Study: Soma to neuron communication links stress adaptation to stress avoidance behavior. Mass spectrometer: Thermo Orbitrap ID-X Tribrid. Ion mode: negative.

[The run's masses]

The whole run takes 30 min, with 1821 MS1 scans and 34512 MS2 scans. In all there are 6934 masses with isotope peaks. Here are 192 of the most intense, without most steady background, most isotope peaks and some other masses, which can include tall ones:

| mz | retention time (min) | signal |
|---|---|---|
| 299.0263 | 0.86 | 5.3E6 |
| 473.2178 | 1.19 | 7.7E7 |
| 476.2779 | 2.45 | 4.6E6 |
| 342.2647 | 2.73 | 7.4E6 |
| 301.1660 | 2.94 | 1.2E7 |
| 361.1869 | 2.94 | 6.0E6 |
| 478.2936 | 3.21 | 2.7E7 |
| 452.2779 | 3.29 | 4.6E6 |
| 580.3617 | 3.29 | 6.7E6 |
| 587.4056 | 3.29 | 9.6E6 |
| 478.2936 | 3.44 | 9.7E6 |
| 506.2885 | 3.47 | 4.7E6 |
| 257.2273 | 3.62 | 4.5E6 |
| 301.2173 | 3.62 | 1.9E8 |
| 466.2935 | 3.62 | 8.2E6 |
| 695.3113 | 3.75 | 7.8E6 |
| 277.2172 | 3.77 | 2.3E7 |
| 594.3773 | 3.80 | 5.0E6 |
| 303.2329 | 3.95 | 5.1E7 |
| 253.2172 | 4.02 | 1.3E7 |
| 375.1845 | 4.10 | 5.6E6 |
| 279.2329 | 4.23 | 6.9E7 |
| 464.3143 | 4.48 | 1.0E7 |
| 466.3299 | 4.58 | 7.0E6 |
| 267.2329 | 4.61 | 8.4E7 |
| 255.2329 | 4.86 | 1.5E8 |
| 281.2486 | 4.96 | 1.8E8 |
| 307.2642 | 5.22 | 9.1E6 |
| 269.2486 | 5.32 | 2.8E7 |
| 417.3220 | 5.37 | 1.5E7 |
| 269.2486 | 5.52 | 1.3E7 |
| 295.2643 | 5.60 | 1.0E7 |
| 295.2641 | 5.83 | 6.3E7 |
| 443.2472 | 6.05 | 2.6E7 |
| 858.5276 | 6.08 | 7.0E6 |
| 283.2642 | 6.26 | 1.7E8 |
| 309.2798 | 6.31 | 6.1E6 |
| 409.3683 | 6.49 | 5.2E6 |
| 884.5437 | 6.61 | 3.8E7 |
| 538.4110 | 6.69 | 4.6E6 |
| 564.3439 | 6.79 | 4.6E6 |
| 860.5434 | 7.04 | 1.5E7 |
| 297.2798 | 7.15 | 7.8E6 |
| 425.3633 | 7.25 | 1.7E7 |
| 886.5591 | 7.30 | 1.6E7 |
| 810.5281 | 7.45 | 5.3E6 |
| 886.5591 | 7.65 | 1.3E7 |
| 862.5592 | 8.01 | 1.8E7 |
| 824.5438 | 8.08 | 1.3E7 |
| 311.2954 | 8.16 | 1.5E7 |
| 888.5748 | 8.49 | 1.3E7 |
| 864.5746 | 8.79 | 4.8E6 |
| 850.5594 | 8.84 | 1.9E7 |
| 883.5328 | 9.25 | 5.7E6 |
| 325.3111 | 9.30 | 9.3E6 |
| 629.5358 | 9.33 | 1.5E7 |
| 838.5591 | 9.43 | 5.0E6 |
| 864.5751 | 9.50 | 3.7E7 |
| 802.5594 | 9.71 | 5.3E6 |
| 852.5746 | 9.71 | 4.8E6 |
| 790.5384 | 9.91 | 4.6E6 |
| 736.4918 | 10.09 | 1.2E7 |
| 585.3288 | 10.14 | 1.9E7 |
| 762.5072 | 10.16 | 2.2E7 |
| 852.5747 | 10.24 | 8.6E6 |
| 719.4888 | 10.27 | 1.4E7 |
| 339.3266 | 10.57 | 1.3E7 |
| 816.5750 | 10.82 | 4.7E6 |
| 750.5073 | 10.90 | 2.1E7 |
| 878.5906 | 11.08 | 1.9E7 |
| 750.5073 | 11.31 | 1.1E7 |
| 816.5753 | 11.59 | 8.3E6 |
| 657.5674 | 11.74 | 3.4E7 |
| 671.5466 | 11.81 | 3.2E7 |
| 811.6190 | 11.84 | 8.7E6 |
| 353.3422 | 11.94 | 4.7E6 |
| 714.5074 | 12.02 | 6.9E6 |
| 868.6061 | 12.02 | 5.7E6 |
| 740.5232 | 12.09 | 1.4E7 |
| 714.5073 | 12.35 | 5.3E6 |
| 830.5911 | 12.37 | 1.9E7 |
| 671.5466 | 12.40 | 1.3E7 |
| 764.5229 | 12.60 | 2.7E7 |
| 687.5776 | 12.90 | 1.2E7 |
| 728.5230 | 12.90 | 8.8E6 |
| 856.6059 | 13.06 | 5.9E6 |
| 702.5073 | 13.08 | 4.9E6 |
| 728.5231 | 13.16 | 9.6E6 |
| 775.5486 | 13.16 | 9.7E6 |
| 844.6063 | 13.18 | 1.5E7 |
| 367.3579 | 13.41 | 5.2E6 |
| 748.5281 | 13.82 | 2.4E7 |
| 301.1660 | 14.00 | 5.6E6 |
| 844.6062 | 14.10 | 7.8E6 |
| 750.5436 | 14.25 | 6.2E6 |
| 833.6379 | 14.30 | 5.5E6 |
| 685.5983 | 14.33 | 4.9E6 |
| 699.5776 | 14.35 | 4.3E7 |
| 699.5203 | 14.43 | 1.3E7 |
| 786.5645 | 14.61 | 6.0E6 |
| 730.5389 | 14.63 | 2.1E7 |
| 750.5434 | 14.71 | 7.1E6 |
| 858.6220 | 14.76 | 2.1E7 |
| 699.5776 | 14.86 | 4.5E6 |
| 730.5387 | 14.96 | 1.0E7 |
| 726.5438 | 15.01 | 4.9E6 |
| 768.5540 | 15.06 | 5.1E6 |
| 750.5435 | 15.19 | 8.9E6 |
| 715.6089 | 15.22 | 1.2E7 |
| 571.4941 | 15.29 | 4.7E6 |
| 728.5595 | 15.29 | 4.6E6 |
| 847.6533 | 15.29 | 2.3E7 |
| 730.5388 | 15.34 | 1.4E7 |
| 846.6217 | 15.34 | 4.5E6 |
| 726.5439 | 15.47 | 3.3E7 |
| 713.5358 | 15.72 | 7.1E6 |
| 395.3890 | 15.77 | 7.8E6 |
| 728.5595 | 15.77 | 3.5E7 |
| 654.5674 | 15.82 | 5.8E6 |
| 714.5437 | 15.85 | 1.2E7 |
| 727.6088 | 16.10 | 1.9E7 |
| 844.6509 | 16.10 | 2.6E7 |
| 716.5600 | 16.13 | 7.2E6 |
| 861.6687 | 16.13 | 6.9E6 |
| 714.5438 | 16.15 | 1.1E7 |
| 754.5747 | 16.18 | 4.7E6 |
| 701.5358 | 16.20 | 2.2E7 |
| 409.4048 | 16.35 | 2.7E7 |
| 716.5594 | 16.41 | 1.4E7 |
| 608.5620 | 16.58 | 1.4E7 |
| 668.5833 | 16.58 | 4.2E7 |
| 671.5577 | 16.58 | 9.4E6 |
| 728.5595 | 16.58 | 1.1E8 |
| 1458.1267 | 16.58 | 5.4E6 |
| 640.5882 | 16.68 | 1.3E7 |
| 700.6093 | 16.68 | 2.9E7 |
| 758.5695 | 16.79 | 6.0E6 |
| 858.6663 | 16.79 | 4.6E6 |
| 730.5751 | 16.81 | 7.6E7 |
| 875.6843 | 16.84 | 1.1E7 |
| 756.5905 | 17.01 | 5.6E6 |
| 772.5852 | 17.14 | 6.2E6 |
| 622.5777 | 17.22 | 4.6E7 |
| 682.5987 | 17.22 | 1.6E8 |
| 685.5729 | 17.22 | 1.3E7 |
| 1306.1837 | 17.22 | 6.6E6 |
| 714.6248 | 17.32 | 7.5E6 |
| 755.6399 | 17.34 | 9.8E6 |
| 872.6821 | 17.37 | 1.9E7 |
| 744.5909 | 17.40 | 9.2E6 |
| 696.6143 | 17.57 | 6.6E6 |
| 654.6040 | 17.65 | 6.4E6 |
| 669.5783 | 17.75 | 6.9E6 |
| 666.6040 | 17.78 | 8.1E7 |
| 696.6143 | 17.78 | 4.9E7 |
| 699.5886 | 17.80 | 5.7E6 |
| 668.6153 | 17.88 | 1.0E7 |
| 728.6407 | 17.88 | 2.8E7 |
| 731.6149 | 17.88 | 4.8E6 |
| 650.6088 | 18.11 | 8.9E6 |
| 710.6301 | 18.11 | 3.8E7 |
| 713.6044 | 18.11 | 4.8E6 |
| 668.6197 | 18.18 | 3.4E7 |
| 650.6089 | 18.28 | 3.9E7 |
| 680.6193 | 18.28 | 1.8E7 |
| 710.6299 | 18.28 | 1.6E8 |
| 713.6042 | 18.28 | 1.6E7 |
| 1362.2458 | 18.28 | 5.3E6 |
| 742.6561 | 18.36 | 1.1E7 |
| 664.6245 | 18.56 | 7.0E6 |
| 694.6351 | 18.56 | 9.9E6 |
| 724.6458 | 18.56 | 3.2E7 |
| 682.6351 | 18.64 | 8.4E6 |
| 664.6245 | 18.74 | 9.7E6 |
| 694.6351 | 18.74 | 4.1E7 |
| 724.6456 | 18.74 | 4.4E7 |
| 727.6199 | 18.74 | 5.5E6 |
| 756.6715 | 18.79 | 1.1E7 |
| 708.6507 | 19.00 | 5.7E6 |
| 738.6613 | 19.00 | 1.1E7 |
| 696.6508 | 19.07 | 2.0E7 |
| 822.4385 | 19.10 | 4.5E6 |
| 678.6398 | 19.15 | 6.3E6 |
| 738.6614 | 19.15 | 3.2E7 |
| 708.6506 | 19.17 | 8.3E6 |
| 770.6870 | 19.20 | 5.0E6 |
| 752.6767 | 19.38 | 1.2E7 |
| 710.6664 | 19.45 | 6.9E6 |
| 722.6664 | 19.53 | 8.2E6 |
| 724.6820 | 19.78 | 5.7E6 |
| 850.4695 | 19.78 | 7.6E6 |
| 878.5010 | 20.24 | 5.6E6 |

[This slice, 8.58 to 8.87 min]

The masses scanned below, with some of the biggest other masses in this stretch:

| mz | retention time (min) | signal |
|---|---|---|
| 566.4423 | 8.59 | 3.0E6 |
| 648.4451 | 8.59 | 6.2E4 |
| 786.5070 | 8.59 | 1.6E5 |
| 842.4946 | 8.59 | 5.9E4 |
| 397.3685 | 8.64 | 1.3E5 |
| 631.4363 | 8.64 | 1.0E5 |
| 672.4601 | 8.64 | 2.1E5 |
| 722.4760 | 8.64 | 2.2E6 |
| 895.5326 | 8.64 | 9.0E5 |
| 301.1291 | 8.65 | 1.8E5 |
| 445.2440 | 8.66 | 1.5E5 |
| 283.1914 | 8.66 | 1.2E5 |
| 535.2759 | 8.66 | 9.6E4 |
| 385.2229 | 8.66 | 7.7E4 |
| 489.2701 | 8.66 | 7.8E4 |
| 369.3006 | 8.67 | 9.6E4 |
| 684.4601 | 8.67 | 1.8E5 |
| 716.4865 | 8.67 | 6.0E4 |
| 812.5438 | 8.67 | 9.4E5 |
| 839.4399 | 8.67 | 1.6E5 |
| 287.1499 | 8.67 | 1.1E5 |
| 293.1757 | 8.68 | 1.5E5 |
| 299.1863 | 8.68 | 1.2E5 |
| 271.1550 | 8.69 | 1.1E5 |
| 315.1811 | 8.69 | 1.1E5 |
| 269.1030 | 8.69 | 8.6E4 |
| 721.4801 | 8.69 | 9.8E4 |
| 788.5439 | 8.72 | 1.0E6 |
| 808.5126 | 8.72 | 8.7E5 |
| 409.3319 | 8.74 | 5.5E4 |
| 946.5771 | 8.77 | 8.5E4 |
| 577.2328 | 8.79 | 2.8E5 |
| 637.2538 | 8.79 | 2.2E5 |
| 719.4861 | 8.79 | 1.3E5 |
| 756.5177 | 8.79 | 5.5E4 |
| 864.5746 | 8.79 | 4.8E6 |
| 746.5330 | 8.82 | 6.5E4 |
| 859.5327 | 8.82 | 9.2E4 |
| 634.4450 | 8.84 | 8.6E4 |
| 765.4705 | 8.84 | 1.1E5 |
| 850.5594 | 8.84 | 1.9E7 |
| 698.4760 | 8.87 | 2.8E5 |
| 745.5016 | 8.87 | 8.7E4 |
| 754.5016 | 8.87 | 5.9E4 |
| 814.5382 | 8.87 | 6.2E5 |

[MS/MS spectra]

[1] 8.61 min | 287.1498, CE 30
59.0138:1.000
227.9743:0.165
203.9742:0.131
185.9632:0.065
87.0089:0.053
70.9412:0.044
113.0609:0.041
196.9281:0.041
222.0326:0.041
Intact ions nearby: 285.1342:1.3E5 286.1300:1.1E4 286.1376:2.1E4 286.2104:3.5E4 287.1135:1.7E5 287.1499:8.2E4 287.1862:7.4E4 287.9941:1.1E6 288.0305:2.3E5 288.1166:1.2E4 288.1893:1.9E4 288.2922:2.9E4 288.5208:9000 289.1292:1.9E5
Ion formula probably C14H23O6-. The spectrum may be mixed.
Annotated peaks:
- m/z 113.0609 C6H9O2- loss of C8H14O4
- m/z 87.0089 C3H3O3-
- m/z 59.0138 C2H3O2-

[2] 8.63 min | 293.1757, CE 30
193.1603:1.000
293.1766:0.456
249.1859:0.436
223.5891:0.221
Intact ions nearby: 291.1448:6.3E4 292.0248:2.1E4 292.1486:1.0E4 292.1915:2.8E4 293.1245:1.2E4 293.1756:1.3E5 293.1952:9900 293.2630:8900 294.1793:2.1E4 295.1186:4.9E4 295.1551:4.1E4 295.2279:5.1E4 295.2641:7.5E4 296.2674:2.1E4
Likely formula C17H26O4 ([M-H]-, ion C17H25O4-). A better scan would help confirm this.
Annotated peaks:
- m/z 293.1766 precursor
- m/z 249.1859 C16H25O2- loss of CO2
- m/z 193.1603 C13H21O- loss of C4H4O3

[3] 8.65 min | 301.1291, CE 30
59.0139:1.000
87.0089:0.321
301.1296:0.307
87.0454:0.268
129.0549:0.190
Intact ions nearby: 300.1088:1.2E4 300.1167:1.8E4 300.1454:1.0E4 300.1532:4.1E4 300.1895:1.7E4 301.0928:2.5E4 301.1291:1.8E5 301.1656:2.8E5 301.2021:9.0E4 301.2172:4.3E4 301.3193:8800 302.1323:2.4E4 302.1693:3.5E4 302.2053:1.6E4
Ion formula probably C14H21O7-. The spectrum may be mixed.
Annotated peaks:
- m/z 301.1296 precursor
- m/z 129.0549 C6H9O3- loss of C8H12O4
- m/z 87.0454 C4H7O2-
- m/z 87.0089 C3H3O3-
- m/z 59.0139 C2H3O2-

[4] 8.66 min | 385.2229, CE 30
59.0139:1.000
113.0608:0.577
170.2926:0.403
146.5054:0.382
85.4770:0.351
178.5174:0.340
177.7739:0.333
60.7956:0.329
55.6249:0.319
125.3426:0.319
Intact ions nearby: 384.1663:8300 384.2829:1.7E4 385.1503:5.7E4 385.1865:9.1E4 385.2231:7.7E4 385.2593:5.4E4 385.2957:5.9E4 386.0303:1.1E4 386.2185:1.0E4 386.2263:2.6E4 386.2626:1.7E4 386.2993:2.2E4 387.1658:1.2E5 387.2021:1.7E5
Ion formula probably C20H33O7-. Some main peaks are unassigned, so the spectrum may be mixed. The spectrum may be mixed.

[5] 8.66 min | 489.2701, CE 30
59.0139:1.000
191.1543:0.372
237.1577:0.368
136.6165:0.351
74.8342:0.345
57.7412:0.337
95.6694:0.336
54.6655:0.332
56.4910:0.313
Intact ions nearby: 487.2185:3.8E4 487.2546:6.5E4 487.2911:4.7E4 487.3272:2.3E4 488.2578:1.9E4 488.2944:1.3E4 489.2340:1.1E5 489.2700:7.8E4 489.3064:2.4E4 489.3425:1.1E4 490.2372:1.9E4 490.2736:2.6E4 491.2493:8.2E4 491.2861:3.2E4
Ion formula probably C24H41O10-. A better scan would help confirm this. Some main peaks are unassigned, so the spectrum may be mixed. The spectrum may be mixed.

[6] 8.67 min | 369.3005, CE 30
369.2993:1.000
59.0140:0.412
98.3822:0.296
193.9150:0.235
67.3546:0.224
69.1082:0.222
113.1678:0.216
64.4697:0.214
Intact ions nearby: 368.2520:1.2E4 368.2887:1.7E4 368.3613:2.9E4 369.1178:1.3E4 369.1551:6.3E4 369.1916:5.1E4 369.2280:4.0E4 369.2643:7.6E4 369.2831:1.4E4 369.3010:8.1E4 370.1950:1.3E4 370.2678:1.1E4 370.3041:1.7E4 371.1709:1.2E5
The ion is C22H41O4-. A better scan would help confirm this. The spectrum may be mixed.

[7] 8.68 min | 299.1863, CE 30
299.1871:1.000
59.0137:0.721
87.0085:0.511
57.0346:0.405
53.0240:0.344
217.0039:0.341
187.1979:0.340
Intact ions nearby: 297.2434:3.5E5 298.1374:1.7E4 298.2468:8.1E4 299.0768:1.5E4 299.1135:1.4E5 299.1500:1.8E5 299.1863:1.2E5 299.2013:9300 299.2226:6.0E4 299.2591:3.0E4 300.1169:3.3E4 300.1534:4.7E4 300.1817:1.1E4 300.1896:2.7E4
Ion formula probably C16H27O5-. A better scan would help confirm this. The spectrum may be mixed.
Annotated peaks:
- m/z 299.1871 precursor
- m/z 87.0085 C3H3O3-
- m/z 59.0137 C2H3O2-
- m/z 57.0346 C3H5O-

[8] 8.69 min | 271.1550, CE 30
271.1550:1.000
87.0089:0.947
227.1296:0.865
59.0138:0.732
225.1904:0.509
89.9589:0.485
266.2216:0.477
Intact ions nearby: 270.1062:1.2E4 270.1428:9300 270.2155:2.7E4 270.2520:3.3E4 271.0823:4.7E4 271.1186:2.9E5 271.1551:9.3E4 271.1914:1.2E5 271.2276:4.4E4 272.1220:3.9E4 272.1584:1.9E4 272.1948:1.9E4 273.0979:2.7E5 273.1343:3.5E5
Ion formula probably C14H23O5-. The spectrum may be mixed.
Annotated peaks:
- m/z 271.1550 precursor
- m/z 227.1296 C12H19O4- loss of C2H4O
- m/z 87.0089 C3H3O3- loss of C11H20O2
- m/z 59.0138 C2H3O2-

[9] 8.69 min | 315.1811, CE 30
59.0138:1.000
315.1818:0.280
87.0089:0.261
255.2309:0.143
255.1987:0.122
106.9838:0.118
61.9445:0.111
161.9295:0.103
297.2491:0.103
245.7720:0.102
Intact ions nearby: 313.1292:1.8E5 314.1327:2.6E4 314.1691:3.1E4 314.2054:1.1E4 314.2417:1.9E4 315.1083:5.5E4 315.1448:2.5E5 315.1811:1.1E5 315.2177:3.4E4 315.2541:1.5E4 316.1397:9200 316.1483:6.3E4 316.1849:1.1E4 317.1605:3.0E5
The ion is C16H27O6-. A better scan would help confirm this. The spectrum may be mixed.
Annotated peaks:
- m/z 315.1818 precursor
- m/z 87.0089 C3H3O3-
- m/z 59.0138 C2H3O2-

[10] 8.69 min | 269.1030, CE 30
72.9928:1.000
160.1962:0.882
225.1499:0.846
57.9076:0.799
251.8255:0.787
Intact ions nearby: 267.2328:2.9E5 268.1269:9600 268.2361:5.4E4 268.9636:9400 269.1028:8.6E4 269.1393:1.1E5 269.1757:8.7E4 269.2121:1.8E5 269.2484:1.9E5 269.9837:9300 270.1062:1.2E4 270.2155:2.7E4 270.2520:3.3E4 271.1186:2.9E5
Ion formula probably C13H17O6-. The spectrum may be mixed.

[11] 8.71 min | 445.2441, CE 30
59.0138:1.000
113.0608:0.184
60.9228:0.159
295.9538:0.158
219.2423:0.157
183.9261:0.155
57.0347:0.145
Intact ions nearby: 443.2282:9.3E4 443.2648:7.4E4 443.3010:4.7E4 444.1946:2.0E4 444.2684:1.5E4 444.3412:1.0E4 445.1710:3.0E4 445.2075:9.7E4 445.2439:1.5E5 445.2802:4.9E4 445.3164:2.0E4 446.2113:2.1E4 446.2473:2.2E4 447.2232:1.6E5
Ion formula probably C22H37O9-. A better scan would help confirm this. The spectrum may be mixed.
Annotated peaks:
- m/z 113.0608 C6H9O2-
- m/z 59.0138 C2H3O2-
- m/z 57.0347 C3H5O-

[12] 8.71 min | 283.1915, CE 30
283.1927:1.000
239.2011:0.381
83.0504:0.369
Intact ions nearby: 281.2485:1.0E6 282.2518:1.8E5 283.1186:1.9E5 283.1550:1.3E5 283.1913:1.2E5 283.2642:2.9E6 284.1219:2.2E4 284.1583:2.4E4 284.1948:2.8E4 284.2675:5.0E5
The ion is C16H27O4-. A better scan would help confirm this. The spectrum may be mixed.
Annotated peaks:
- m/z 283.1927 precursor
- m/z 239.2011 C15H27O2- loss of CO2
- m/z 83.0504 C5H7O-

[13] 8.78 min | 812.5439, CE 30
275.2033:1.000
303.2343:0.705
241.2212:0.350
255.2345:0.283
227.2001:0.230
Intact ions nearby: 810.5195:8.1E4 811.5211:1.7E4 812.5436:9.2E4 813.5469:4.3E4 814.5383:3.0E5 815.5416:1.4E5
The ion is C44H79NO10P-.

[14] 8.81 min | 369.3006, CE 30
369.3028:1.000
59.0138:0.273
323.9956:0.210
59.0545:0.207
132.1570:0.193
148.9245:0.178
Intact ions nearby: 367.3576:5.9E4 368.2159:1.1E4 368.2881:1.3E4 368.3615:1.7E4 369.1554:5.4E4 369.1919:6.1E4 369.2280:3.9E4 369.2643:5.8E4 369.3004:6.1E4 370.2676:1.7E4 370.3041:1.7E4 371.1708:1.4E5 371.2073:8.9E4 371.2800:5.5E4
The ion is C22H41O4-. The spectrum may be mixed.

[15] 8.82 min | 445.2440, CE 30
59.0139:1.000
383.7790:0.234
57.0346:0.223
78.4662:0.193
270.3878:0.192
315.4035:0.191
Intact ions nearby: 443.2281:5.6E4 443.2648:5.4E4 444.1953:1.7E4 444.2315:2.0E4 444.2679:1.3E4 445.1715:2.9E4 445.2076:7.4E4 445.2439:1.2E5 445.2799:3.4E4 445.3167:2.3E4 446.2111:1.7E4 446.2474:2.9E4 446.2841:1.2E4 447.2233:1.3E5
Ion formula probably C22H37O9-. A better scan would help confirm this. The spectrum may be mixed.
Annotated peaks:
- m/z 59.0139 C2H3O2-
- m/z 57.0346 C3H5O-

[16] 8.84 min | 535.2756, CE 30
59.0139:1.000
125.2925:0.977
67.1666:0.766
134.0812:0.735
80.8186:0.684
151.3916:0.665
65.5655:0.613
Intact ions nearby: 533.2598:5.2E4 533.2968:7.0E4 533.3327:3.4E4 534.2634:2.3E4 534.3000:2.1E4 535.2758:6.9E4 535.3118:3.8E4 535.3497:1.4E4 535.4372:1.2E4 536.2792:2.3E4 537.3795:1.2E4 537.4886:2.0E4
Ion formula probably C25H43O12-. This ion alone may not settle the call. Some main peaks are unassigned, so the spectrum may be mixed.

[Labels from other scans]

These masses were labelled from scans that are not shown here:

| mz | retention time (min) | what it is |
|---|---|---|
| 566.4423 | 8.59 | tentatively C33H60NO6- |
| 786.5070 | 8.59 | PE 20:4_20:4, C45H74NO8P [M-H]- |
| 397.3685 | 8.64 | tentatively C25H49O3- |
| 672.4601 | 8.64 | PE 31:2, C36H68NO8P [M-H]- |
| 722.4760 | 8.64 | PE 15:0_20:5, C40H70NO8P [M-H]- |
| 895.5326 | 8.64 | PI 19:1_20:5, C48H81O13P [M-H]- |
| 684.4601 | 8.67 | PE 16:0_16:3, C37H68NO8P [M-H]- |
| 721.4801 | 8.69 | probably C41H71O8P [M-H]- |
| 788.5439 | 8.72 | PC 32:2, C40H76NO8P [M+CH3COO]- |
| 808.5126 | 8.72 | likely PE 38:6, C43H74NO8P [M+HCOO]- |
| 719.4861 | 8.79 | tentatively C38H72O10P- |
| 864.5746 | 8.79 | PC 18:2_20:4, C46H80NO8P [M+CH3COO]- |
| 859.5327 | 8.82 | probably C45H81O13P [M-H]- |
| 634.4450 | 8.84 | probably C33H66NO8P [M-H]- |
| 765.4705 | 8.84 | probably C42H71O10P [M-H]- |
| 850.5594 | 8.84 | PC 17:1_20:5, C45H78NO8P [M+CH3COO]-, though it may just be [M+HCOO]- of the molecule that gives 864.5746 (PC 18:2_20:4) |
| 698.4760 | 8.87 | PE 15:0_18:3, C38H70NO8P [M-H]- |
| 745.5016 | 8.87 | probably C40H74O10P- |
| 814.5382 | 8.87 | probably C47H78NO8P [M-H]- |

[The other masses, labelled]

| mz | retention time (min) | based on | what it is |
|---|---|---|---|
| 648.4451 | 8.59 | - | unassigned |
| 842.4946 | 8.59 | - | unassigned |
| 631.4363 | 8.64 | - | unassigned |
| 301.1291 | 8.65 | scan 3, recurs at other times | tentatively C14H21O7- (the spectrum may be mixed) (perhaps background, or a peak's tail) |
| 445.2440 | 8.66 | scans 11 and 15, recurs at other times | tentatively C22H37O9- (the spectrum may be mixed) (perhaps background, or a peak's tail) |
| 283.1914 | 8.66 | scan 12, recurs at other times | probably C16H27O4- (the spectrum may be mixed) (perhaps background, or a peak's tail) |
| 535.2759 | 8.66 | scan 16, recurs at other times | tentatively C25H43O12- (the spectrum may be mixed) (perhaps background, or a peak's tail) |
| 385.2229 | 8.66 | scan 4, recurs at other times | tentatively C20H33O7- (the spectrum may be mixed) (perhaps background, or a peak's tail) |
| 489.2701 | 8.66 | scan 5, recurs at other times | tentatively C24H41O10- (the spectrum may be mixed) (perhaps background, or a peak's tail) |
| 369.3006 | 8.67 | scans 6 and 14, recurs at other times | probably C22H41O4- (the spectrum may be mixed) (perhaps background, or a peak's tail) |
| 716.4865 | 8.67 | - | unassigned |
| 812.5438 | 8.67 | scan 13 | probably C44H79NO10P- |
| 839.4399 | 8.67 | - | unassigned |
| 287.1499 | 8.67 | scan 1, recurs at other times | tentatively C14H23O6- (the spectrum may be mixed) (perhaps background, or a peak's tail) |
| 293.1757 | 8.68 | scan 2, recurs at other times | probably C17H26O4 [M-H]- (perhaps background, or a peak's tail) |
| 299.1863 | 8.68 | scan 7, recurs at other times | tentatively C16H27O5- (the spectrum may be mixed) (perhaps background, or a peak's tail) |
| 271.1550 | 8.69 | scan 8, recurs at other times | tentatively C14H23O5- (the spectrum may be mixed) (perhaps background, or a peak's tail) |
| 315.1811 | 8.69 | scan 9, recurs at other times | probably C16H27O6- (the spectrum may be mixed) (perhaps background, or a peak's tail) |
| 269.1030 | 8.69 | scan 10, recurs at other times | tentatively C13H17O6- (the spectrum may be mixed) (perhaps background, or a peak's tail) |
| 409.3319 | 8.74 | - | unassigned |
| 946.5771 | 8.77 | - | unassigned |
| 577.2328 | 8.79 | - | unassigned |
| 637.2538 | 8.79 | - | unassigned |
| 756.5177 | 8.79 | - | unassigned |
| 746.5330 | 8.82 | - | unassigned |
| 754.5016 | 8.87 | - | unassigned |